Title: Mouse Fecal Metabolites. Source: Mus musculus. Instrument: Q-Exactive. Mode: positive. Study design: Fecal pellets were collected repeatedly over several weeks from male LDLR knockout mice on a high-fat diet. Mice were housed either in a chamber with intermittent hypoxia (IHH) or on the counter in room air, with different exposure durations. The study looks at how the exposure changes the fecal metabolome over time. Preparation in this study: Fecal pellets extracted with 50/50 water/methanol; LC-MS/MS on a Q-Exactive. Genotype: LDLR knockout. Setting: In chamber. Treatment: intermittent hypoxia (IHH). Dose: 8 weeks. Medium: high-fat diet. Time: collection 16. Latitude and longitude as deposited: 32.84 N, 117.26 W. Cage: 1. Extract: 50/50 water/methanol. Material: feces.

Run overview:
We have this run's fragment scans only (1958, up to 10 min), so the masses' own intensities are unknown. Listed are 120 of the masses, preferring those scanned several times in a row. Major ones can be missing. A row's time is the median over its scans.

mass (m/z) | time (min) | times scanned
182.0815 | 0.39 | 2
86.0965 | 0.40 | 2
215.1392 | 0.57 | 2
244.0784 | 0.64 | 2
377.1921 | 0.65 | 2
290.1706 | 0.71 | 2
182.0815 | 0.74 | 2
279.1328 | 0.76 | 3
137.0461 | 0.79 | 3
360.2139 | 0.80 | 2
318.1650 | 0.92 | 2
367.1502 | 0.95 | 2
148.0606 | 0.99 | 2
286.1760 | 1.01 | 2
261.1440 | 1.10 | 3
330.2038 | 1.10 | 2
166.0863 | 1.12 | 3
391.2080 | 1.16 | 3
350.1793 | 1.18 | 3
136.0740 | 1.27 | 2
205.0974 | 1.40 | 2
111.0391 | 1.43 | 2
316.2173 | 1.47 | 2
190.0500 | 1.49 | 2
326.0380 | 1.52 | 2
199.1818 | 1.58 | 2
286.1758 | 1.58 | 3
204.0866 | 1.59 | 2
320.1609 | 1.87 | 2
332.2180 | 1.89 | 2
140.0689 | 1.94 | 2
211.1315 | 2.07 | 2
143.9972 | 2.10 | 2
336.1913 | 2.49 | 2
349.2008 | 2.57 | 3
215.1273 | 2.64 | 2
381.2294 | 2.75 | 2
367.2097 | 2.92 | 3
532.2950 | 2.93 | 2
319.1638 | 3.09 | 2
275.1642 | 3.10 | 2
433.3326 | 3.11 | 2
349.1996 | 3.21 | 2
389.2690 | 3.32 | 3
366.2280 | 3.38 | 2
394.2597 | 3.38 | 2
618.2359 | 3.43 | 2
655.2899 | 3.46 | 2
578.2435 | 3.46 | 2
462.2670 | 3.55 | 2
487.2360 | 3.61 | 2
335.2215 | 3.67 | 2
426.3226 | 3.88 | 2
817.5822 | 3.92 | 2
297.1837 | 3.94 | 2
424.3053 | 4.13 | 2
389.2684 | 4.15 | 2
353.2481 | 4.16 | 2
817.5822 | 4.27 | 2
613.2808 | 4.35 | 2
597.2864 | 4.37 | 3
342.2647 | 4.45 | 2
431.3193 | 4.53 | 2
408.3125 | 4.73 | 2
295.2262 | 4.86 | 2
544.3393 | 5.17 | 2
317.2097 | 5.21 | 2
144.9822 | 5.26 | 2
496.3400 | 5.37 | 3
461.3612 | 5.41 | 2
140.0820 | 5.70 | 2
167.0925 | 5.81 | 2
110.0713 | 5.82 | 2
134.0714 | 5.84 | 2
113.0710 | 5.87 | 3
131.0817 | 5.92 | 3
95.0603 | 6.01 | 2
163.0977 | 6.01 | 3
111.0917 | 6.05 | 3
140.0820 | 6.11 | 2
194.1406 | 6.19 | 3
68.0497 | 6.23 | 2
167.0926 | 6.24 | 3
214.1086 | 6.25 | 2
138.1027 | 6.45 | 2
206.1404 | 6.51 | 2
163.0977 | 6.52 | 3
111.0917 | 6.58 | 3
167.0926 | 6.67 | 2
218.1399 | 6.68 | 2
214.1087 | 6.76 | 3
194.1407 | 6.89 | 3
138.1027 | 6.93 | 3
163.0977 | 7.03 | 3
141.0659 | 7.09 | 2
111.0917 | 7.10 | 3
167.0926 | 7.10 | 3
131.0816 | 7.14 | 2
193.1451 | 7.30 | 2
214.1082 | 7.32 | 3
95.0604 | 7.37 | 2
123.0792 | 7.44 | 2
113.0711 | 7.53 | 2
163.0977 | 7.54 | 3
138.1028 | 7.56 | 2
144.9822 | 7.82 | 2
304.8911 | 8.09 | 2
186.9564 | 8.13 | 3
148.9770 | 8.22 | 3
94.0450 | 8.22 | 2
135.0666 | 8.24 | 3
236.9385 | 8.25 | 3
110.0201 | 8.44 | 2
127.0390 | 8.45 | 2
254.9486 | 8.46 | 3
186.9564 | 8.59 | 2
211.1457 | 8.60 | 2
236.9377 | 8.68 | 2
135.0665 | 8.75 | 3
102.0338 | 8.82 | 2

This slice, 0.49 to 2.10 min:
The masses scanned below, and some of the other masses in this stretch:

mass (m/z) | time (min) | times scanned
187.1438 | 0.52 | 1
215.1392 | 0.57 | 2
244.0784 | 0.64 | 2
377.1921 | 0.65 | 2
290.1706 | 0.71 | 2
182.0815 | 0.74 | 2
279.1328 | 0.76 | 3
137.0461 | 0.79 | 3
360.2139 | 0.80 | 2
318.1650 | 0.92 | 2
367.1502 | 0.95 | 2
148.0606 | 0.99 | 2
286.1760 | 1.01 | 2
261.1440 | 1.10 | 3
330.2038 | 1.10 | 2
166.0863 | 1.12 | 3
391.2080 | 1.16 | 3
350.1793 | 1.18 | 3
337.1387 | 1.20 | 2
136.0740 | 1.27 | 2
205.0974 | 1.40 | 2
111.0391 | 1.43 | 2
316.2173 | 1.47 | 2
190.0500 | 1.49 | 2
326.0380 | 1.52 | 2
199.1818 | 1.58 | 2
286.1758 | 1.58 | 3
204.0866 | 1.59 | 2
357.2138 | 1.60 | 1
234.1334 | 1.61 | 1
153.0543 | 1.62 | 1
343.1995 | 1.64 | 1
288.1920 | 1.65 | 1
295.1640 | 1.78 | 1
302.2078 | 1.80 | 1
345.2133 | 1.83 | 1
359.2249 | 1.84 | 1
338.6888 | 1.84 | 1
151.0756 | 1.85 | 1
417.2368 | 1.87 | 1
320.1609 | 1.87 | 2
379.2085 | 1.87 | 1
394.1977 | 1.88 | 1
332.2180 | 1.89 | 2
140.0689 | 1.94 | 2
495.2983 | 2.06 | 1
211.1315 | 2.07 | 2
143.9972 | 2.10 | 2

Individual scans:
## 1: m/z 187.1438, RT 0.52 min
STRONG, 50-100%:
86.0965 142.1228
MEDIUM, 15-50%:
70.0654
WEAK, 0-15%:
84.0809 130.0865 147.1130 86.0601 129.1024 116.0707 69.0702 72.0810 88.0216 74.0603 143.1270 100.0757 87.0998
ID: Ion formula C9H19N2O2+; adduct and structure open. Class: Carboxylic acids and derivatives.
Annotated peaks:
  69.0702 = C5H9+
  70.0654 = C4H8N+
  72.0810 = C4H10N+
  74.0603 = C3H8NO+
  84.0809 = C5H10N+
  86.0601 = C4H8NO+
  86.0965 = C5H12N+
  100.0757 = C5H10NO+ (loss of C4H9NO)
  116.0707 = C5H10NO2+ (loss of C4H9N)
  129.1024 = C6H13N2O+ (loss of C3H6O)
  130.0865 = C6H12NO2+ (loss of C3H7N)
  142.1228 = C8H16NO+ (loss of CH3NO)
  147.1130 = C6H15N2O2+ (loss of C3H4)

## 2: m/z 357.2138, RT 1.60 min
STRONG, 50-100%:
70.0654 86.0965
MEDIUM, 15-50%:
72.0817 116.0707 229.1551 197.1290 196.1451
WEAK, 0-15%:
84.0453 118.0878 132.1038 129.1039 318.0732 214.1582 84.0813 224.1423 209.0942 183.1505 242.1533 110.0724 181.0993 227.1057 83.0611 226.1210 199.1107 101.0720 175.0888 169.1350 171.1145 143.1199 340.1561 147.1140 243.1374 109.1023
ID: Ion C16H29N4O5+, likely [M+H]+ of C16H28N4O5; structure open. Class: Carboxylic acids and derivatives.
Annotated peaks:
  70.0654 = C4H8N+
  72.0817 = C4H10N+
  83.0611 = C4H7N2+
  84.0453 = C4H6NO+
  84.0813 = C5H10N+
  86.0965 = C5H12N+
  116.0707 = C5H10NO2+
  183.1505 = C10H19N2O+
  196.1451 = C10H18N3O+
  197.1290 = C10H17N2O2+
  199.1107 = C14H15O+
  214.1582 = C15H20N+
  229.1551 = C11H21N2O3+
Structure candidates for C16H28N4O5 [M+H]+, most likely first:
  Gln-Leu-Pro, CC(C)CC(NC(=O)C(N)CCC(N)=O)C(=O)N1CCCC1C(=O)O 0.12
  Gln-Ile-Pro, CCC(C)C(NC(=O)C(N)CCC(N)=O)C(=O)N1CCCC1C(=O)O 0.08
  something else 0.80

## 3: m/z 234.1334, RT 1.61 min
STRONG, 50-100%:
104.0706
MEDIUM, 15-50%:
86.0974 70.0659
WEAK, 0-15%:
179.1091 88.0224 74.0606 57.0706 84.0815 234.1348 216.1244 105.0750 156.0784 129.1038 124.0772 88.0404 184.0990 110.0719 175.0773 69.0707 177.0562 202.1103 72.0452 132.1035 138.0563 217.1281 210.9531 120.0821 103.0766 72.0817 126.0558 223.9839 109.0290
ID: Ion C10H20NO5+, likely [M+H]+ of C10H19NO5; structure open. Class: Carboxylic acids and derivatives.
Annotated peaks:
  57.0706 = C4H9+
  69.0707 = C5H9+
  70.0659 = C4H8N+
  74.0606 = C3H8NO+
  84.0815 = C5H10N+
  86.0974 = C5H12N+
  88.0404 = C3H6NO2+
  104.0706 = C4H10NO2+
  216.1244 = C10H18NO4+ (loss of H2O)
  234.1348 = C10H20NO5+ precursor
Structure candidates for C10H19NO5 [M+H]+, most likely first:
  Hopantenic acid, CC(C)(CO)C(O)C(=O)NCCCC(=O)O 0.16
  CC(CNC(=O)C(O)C(C)(C)CO)C(=O)O 0.04
  Methyl pantothenate, COC(=O)CCNC(=O)C(O)C(C)(C)CO 0.04
  something else 0.76

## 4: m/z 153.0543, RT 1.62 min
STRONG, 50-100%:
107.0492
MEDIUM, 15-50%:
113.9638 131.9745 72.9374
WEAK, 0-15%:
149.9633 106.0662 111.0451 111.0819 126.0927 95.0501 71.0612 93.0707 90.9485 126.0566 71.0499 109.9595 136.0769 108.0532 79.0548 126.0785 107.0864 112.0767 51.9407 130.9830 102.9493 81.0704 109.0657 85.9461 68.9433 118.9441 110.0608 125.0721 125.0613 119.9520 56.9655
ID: Ion C8H9O3+, likely [M+H]+ of C8H8O3; structure open.
Annotated peaks:
  71.0499 = C4H7O+ (loss of C4H2O2)
  79.0548 = C6H7+ (loss of C2H2O3)
  95.0501 = C6H7O+ (loss of C2H2O2)
  107.0492 = C7H7O+ (loss of CH2O2)
  111.0451 = C6H7O2+ (loss of C2H2O)
Structure candidates for C8H8O3 [M+H]+, most likely first:
  3-Hydroxyphenylacetic acid, O=C(O)Cc1cccc(O)c1 0.11
  4-hydroxyphenylacetic acid, O=C(O)Cc1ccc(O)cc1 0.08
  Phenoxyacetic acid, O=C(O)COc1ccccc1 0.03
  2-Hydroxyphenylacetic acid, O=C(O)Cc1ccccc1O 0.03
  something else 0.75

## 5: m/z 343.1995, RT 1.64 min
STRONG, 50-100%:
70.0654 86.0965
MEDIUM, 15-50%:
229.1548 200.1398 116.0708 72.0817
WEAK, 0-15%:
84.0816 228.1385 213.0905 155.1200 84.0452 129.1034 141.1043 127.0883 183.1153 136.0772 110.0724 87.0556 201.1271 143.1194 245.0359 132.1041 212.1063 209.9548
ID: Ion C15H27N4O5+, likely [M+H]+ of C15H26N4O5; structure open. Class: Carboxylic acids and derivatives.
Annotated peaks:
  70.0654 = C4H8N+
  72.0817 = C4H10N+
  84.0452 = C4H6NO+
  84.0816 = C5H10N+
  86.0965 = C5H12N+
  87.0556 = C3H7N2O+
  116.0708 = C5H10NO2+
  200.1398 = C9H18N3O2+
  228.1385 = C13H16N4+•
  229.1548 = C11H21N2O3+
Structure candidates for C15H26N4O5 [M+H]+, most likely first:
  Asn-Ile-Pro, CCC(C)C(NC(=O)C(N)CC(N)=O)C(=O)N1CCCC1C(=O)O 0.12
  Asn-Leu-Pro, CC(C)CC(NC(=O)C(N)CC(N)=O)C(=O)N1CCCC1C(=O)O 0.06
  something else 0.82

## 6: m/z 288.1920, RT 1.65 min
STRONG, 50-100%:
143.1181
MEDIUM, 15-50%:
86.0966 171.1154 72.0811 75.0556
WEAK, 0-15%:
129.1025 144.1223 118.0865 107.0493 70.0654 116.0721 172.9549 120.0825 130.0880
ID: Ion C13H26N3O4+, likely [M+H]+ of C13H25N3O4; structure open.
Annotated peaks:
  70.0654 = C4H8N+
  72.0811 = C4H10N+
  75.0556 = C2H7N2O+
  86.0966 = C5H12N+
  107.0493 = C7H7O+
  118.0865 = C5H12NO2+
  129.1025 = C6H13N2O+
  143.1181 = C7H15N2O+
Structure candidates for C13H25N3O4 [M+H]+, most likely first:
  Gly-Ile-Val, CCC(C)C(NC(=O)CN)C(=O)NC(C(=O)O)C(C)C 0.23
  Gly-Leu-Val, CC(C)CC(NC(=O)CN)C(=O)NC(C(=O)O)C(C)C 0.07
  something else 0.70

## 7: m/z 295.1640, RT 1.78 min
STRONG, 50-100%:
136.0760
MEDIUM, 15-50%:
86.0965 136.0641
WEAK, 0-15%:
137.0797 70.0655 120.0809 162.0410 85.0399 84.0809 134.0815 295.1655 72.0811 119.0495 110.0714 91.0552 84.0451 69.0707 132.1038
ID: Tentative: H-Tyr-Leu-OH (C15H22N2O4, [M+H]+), N(C(=O)C(N)Cc1ccc(O)cc1)C(CC(C)C)C(=O)O, or a close isomer. Belongs to Carboxylic acids and derivatives.
Annotated peaks:
  70.0655 = C4H8N+
  72.0811 = C4H10N+
  84.0451 = C4H6NO+
  84.0809 = C5H10N+
  86.0965 = C5H12N+
  91.0552 = C7H7+
  119.0495 = C8H7O+
  120.0809 = C8H10N+
  136.0760 = C8H10NO+
  295.1655 = C15H23N2O4+ precursor

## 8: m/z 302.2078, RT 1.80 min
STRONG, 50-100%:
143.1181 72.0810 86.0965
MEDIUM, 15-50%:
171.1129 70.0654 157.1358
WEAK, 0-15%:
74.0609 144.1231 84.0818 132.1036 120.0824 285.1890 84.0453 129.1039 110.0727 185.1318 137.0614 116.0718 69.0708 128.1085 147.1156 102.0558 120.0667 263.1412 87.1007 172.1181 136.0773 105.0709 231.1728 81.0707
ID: Ion C14H28N3O4+, likely [M+H]+ of C14H27N3O4; structure open.
Annotated peaks:
  69.0708 = C5H9+
  70.0654 = C4H8N+
  72.0810 = C4H10N+
  74.0609 = C3H8NO+
  84.0453 = C4H6NO+
  84.0818 = C5H10N+
  86.0965 = C5H12N+
  143.1181 = C7H15N2O+
  171.1129 = C8H15N2O2+
Structure candidates for C14H27N3O4 [M+H]+, most likely first:
  Ala-Val-Ile, CCC(C)C(NC(=O)C(NC(=O)C(C)N)C(C)C)C(=O)O 0.17
  Ala-Val-Leu, CC(C)CC(NC(=O)C(NC(=O)C(C)N)C(C)C)C(=O)O 0.12
  something else 0.71

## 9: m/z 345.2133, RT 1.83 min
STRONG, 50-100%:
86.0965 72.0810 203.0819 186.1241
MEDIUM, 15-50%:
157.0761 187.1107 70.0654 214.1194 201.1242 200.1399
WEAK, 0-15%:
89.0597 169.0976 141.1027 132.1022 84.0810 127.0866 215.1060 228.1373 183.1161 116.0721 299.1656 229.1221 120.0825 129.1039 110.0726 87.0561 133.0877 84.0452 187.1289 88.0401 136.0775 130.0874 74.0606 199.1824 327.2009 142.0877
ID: Ion C15H29N4O5+, likely [M+H]+ of C15H28N4O5; structure open. Class: Polypeptides.
Annotated peaks:
  70.0654 = C4H8N+
  72.0810 = C4H10N+
  74.0606 = C3H8NO+
  84.0452 = C4H6NO+
  84.0810 = C5H10N+
  86.0965 = C5H12N+
  87.0561 = C3H7N2O+
  88.0401 = C3H6NO2+
  89.0597 = C4H9O2+
  127.0866 = C6H11N2O+
  132.1022 = C6H14NO2+
  141.1027 = C7H13N2O+
  157.0761 = C10H9N2+
  169.0976 = C8H13N2O2+
  186.1241 = C8H16N3O2+
  200.1399 = C9H18N3O2+
  201.1242 = C9H17N2O3+
  214.1194 = C9H16N3O3+
  327.2009 = C15H27N4O4+ (loss of H2O)
Structure candidates for C15H28N4O5 [M+H]+, most likely first:
  Leu-Asn-Val, CC(C)CC(N)C(=O)NC(CC(N)=O)C(=O)NC(C(=O)O)C(C)C 0.11
  Ile-Asn-Val, CCC(C)C(N)C(=O)NC(CC(N)=O)C(=O)NC(C(=O)O)C(C)C 0.10
  something else 0.79

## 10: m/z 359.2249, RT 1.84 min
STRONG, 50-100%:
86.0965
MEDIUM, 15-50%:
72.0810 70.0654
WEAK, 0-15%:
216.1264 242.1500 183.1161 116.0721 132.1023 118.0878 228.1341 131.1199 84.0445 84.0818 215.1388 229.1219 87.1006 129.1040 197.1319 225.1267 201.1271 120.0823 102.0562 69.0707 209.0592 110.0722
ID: Low-mass fragments fit 132.1023 C6H14NO2+, 86.0965 C5H12N+, 84.0818 C5H10N+, 84.0445 C4H6NO+, 72.0810 C4H10N+, 70.0654 C4H8N+. Often a marker: 86.0965 (leucine or isoleucine immonium), 70.0654 (proline immonium); isomers are possible.

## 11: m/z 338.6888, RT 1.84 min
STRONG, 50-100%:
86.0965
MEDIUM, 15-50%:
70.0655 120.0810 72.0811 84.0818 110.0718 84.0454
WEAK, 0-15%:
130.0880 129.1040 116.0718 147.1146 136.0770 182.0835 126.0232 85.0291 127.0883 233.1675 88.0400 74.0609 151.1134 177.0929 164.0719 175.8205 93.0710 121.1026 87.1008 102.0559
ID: Low-mass fragments fit 120.0810 C8H10N+, 86.0965 C5H12N+, 85.0291 C4H5O2+, 84.0818 C5H10N+, 84.0454 C4H6NO+, 72.0811 C4H10N+, 70.0655 C4H8N+. Often a marker: 120.0810 (phenylalanine immonium), 86.0965 (leucine or isoleucine immonium), 84.0818 (lysine or pipecolate immonium); isomers are possible.

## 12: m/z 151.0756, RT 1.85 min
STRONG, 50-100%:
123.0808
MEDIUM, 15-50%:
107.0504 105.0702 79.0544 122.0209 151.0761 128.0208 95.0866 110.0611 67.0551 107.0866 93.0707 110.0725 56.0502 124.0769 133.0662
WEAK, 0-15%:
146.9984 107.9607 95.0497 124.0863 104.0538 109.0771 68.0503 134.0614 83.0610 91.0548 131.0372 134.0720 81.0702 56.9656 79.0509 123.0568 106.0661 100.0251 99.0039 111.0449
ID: Ion formula C9H11O2+; adduct and structure open.
Annotated peaks:
  67.0551 = C5H7+ (loss of C4H4O2)
  79.0544 = C6H7+ (loss of C3H4O2)
  81.0702 = C6H9+ (loss of C3H2O2)
  91.0548 = C7H7+ (loss of C2H4O2)
  93.0707 = C7H9+ (loss of C2H2O2)
  95.0497 = C6H7O+ (loss of C3H4O)
  95.0866 = C7H11+ (loss of C2O2)
  105.0702 = C8H9+ (loss of CH2O2)
  107.0866 = C8H11+ (loss of CO2)
  111.0449 = C6H7O2+ (loss of C3H4)
  123.0808 = C8H11O+ (loss of CO)
  151.0761 = C9H11O2+ precursor

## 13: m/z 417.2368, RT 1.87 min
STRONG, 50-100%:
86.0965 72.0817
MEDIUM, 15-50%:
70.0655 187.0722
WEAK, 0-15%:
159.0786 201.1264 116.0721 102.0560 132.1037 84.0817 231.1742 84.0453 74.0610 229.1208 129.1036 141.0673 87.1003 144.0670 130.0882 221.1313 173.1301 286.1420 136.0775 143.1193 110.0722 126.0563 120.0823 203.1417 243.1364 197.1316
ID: Ion C18H33N4O7+, likely [M+H]+ of C18H32N4O7; structure open.
Annotated peaks:
  70.0655 = C4H8N+
  72.0817 = C4H10N+
  74.0610 = C3H8NO+
  84.0453 = C4H6NO+
  84.0817 = C5H10N+
  86.0965 = C5H12N+
  102.0560 = C4H8NO2+
  159.0786 = C9H9N3+•
  187.0722 = C7H11N2O4+
  231.1742 = C16H23O+

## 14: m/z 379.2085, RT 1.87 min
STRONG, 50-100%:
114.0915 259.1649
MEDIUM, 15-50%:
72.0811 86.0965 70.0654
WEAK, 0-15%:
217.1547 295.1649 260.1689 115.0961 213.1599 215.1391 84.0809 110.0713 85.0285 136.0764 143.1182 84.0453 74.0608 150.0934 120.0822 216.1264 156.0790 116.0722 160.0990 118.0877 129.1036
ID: Ion C16H31N2O8+, likely [M+H]+ of C16H30N2O8; structure open. Class: Carboxylic acids and derivatives.
Annotated peaks:
  70.0654 = C4H8N+
  72.0811 = C4H10N+
  84.0453 = C4H6NO+
  84.0809 = C5H10N+
  85.0285 = C4H5O2+
  86.0965 = C5H12N+
  114.0915 = C6H12NO+
  136.0764 = C8H10NO+
  143.1182 = C7H15N2O+
  213.1599 = C11H21N2O2+
  215.1391 = C10H19N2O3+
  217.1547 = C10H21N2O3+
  259.1649 = C12H23N2O4+
  295.1649 = C15H23N2O4+

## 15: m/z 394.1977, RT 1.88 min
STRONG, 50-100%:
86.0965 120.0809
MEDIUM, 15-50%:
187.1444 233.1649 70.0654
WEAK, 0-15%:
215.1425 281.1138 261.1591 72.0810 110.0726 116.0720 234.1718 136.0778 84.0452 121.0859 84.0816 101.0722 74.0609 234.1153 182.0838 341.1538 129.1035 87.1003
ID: Ion C19H28N3O6+, likely [M+H]+ of C19H27N3O6; structure open. Class: Carboxylic acids and derivatives.
Annotated peaks:
  70.0654 = C4H8N+
  72.0810 = C4H10N+
  74.0609 = C3H8NO+
  84.0452 = C4H6NO+
  84.0816 = C5H10N+
  86.0965 = C5H12N+
  120.0809 = C8H10N+
  187.1444 = C9H19N2O2+
  215.1425 = C15H19O+
  233.1649 = C14H21N2O+
  261.1591 = C15H21N2O2+
  281.1138 = C13H17N2O5+
Structure candidates for C19H27N3O6 [M+H]+, most likely first:
  Ile-Phe-Asp, CCC(C)C(N)C(=O)NC(Cc1ccccc1)C(=O)NC(CC(=O)O)C(=O)O 0.51
  Leu-Phe-Asp, CC(C)CC(N)C(=O)NC(Cc1ccccc1)C(=O)NC(CC(=O)O)C(=O)O 0.09
  something else 0.40

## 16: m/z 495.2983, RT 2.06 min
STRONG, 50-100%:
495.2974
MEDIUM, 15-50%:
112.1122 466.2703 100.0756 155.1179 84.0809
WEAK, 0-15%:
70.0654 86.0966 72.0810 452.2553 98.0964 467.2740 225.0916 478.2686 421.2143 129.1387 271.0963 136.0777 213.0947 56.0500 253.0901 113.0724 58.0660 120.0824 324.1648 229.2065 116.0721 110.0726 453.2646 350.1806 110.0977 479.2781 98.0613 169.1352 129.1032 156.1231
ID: Ion C28H39N4O4+, likely [M+H]+ of C28H38N4O4; structure open. Class: Macrolactams.
Annotated peaks:
  56.0500 = C3H6N+
  58.0660 = C3H8N+
  70.0654 = C4H8N+
  72.0810 = C4H10N+
  84.0809 = C5H10N+
  86.0966 = C5H12N+
  98.0964 = C6H12N+
  100.0756 = C5H10NO+
  112.1122 = C7H14N+
  129.1032 = C6H13N2O+
  129.1387 = C7H17N2+
  155.1179 = C8H15N2O+
  225.0916 = C15H13O2+
  253.0901 = C19H11N+•
  421.2143 = C25H29N2O4+ (loss of C3H10N2)
  452.2553 = C26H34N3O4+ (loss of C2H5N)
  453.2646 = C26H35N3O4+•
  466.2703 = C27H36N3O4+ (loss of CH3N)
  478.2686 = C28H36N3O4+ (loss of NH3)
  479.2781 = C28H37N3O4+•
  495.2974 = C28H39N4O4+ precursor
Structure candidates for C28H38N4O4 [M+H]+, most likely first:
  O=C1CC2NCCCNCCCCN(CCCN1)C(=O)CCc1ccc(O)c(c1)Oc1ccc2cc1 (in silico) 0.17
  O=C1CC2NCCCNCCCCN(CCCN1)C(=O)C(Cc1ccc(O)cc1)c1cc2ccc1O (in silico) 0.03
  something else 0.80

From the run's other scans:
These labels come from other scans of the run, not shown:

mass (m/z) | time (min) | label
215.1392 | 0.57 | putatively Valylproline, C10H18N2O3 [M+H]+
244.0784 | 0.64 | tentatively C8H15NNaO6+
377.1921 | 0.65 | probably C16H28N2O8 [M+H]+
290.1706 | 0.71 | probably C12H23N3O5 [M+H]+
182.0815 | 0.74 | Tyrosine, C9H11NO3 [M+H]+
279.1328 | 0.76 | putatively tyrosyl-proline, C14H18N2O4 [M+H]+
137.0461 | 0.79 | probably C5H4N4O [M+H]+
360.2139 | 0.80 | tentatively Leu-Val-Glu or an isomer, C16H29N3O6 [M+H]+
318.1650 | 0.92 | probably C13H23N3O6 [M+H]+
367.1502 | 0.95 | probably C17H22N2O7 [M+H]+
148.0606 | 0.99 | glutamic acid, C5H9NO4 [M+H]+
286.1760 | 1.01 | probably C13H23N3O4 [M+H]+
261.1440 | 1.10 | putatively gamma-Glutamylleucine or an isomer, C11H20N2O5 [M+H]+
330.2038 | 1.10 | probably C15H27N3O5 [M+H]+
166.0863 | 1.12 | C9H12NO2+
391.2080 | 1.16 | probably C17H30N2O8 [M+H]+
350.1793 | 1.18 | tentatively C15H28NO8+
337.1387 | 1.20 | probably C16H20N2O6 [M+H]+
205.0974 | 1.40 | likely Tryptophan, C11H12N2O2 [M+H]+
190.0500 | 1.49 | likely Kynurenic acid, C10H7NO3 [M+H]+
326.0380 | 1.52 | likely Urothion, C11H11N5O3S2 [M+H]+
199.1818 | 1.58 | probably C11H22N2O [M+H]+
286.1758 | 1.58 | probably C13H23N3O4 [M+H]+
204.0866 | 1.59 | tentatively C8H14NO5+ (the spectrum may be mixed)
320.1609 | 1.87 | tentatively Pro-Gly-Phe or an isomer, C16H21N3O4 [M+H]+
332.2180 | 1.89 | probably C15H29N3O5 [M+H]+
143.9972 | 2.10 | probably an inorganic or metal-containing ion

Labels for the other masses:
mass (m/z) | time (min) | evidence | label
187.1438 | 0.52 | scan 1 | C9H19N2O2+
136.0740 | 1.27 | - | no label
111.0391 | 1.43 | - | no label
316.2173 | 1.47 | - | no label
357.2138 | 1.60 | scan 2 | probably C16H28N4O5 [M+H]+
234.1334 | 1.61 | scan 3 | probably C10H19NO5 [M+H]+
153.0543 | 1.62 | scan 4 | probably C8H8O3 [M+H]+
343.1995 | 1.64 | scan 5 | probably C15H26N4O5 [M+H]+
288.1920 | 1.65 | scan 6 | probably C13H25N3O4 [M+H]+
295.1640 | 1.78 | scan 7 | tentatively H-Tyr-Leu-OH or an isomer, C15H22N2O4 [M+H]+
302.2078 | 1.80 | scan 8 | probably C14H27N3O4 [M+H]+
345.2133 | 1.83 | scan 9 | probably C15H28N4O5 [M+H]+
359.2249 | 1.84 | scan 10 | no label
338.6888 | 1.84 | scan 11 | no label
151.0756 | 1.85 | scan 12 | C9H11O2+
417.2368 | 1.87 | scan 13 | probably C18H32N4O7 [M+H]+
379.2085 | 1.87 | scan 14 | probably C16H30N2O8 [M+H]+
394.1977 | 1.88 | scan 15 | probably C19H27N3O6 [M+H]+
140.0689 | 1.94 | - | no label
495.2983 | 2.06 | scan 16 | probably C28H38N4O4 [M+H]+
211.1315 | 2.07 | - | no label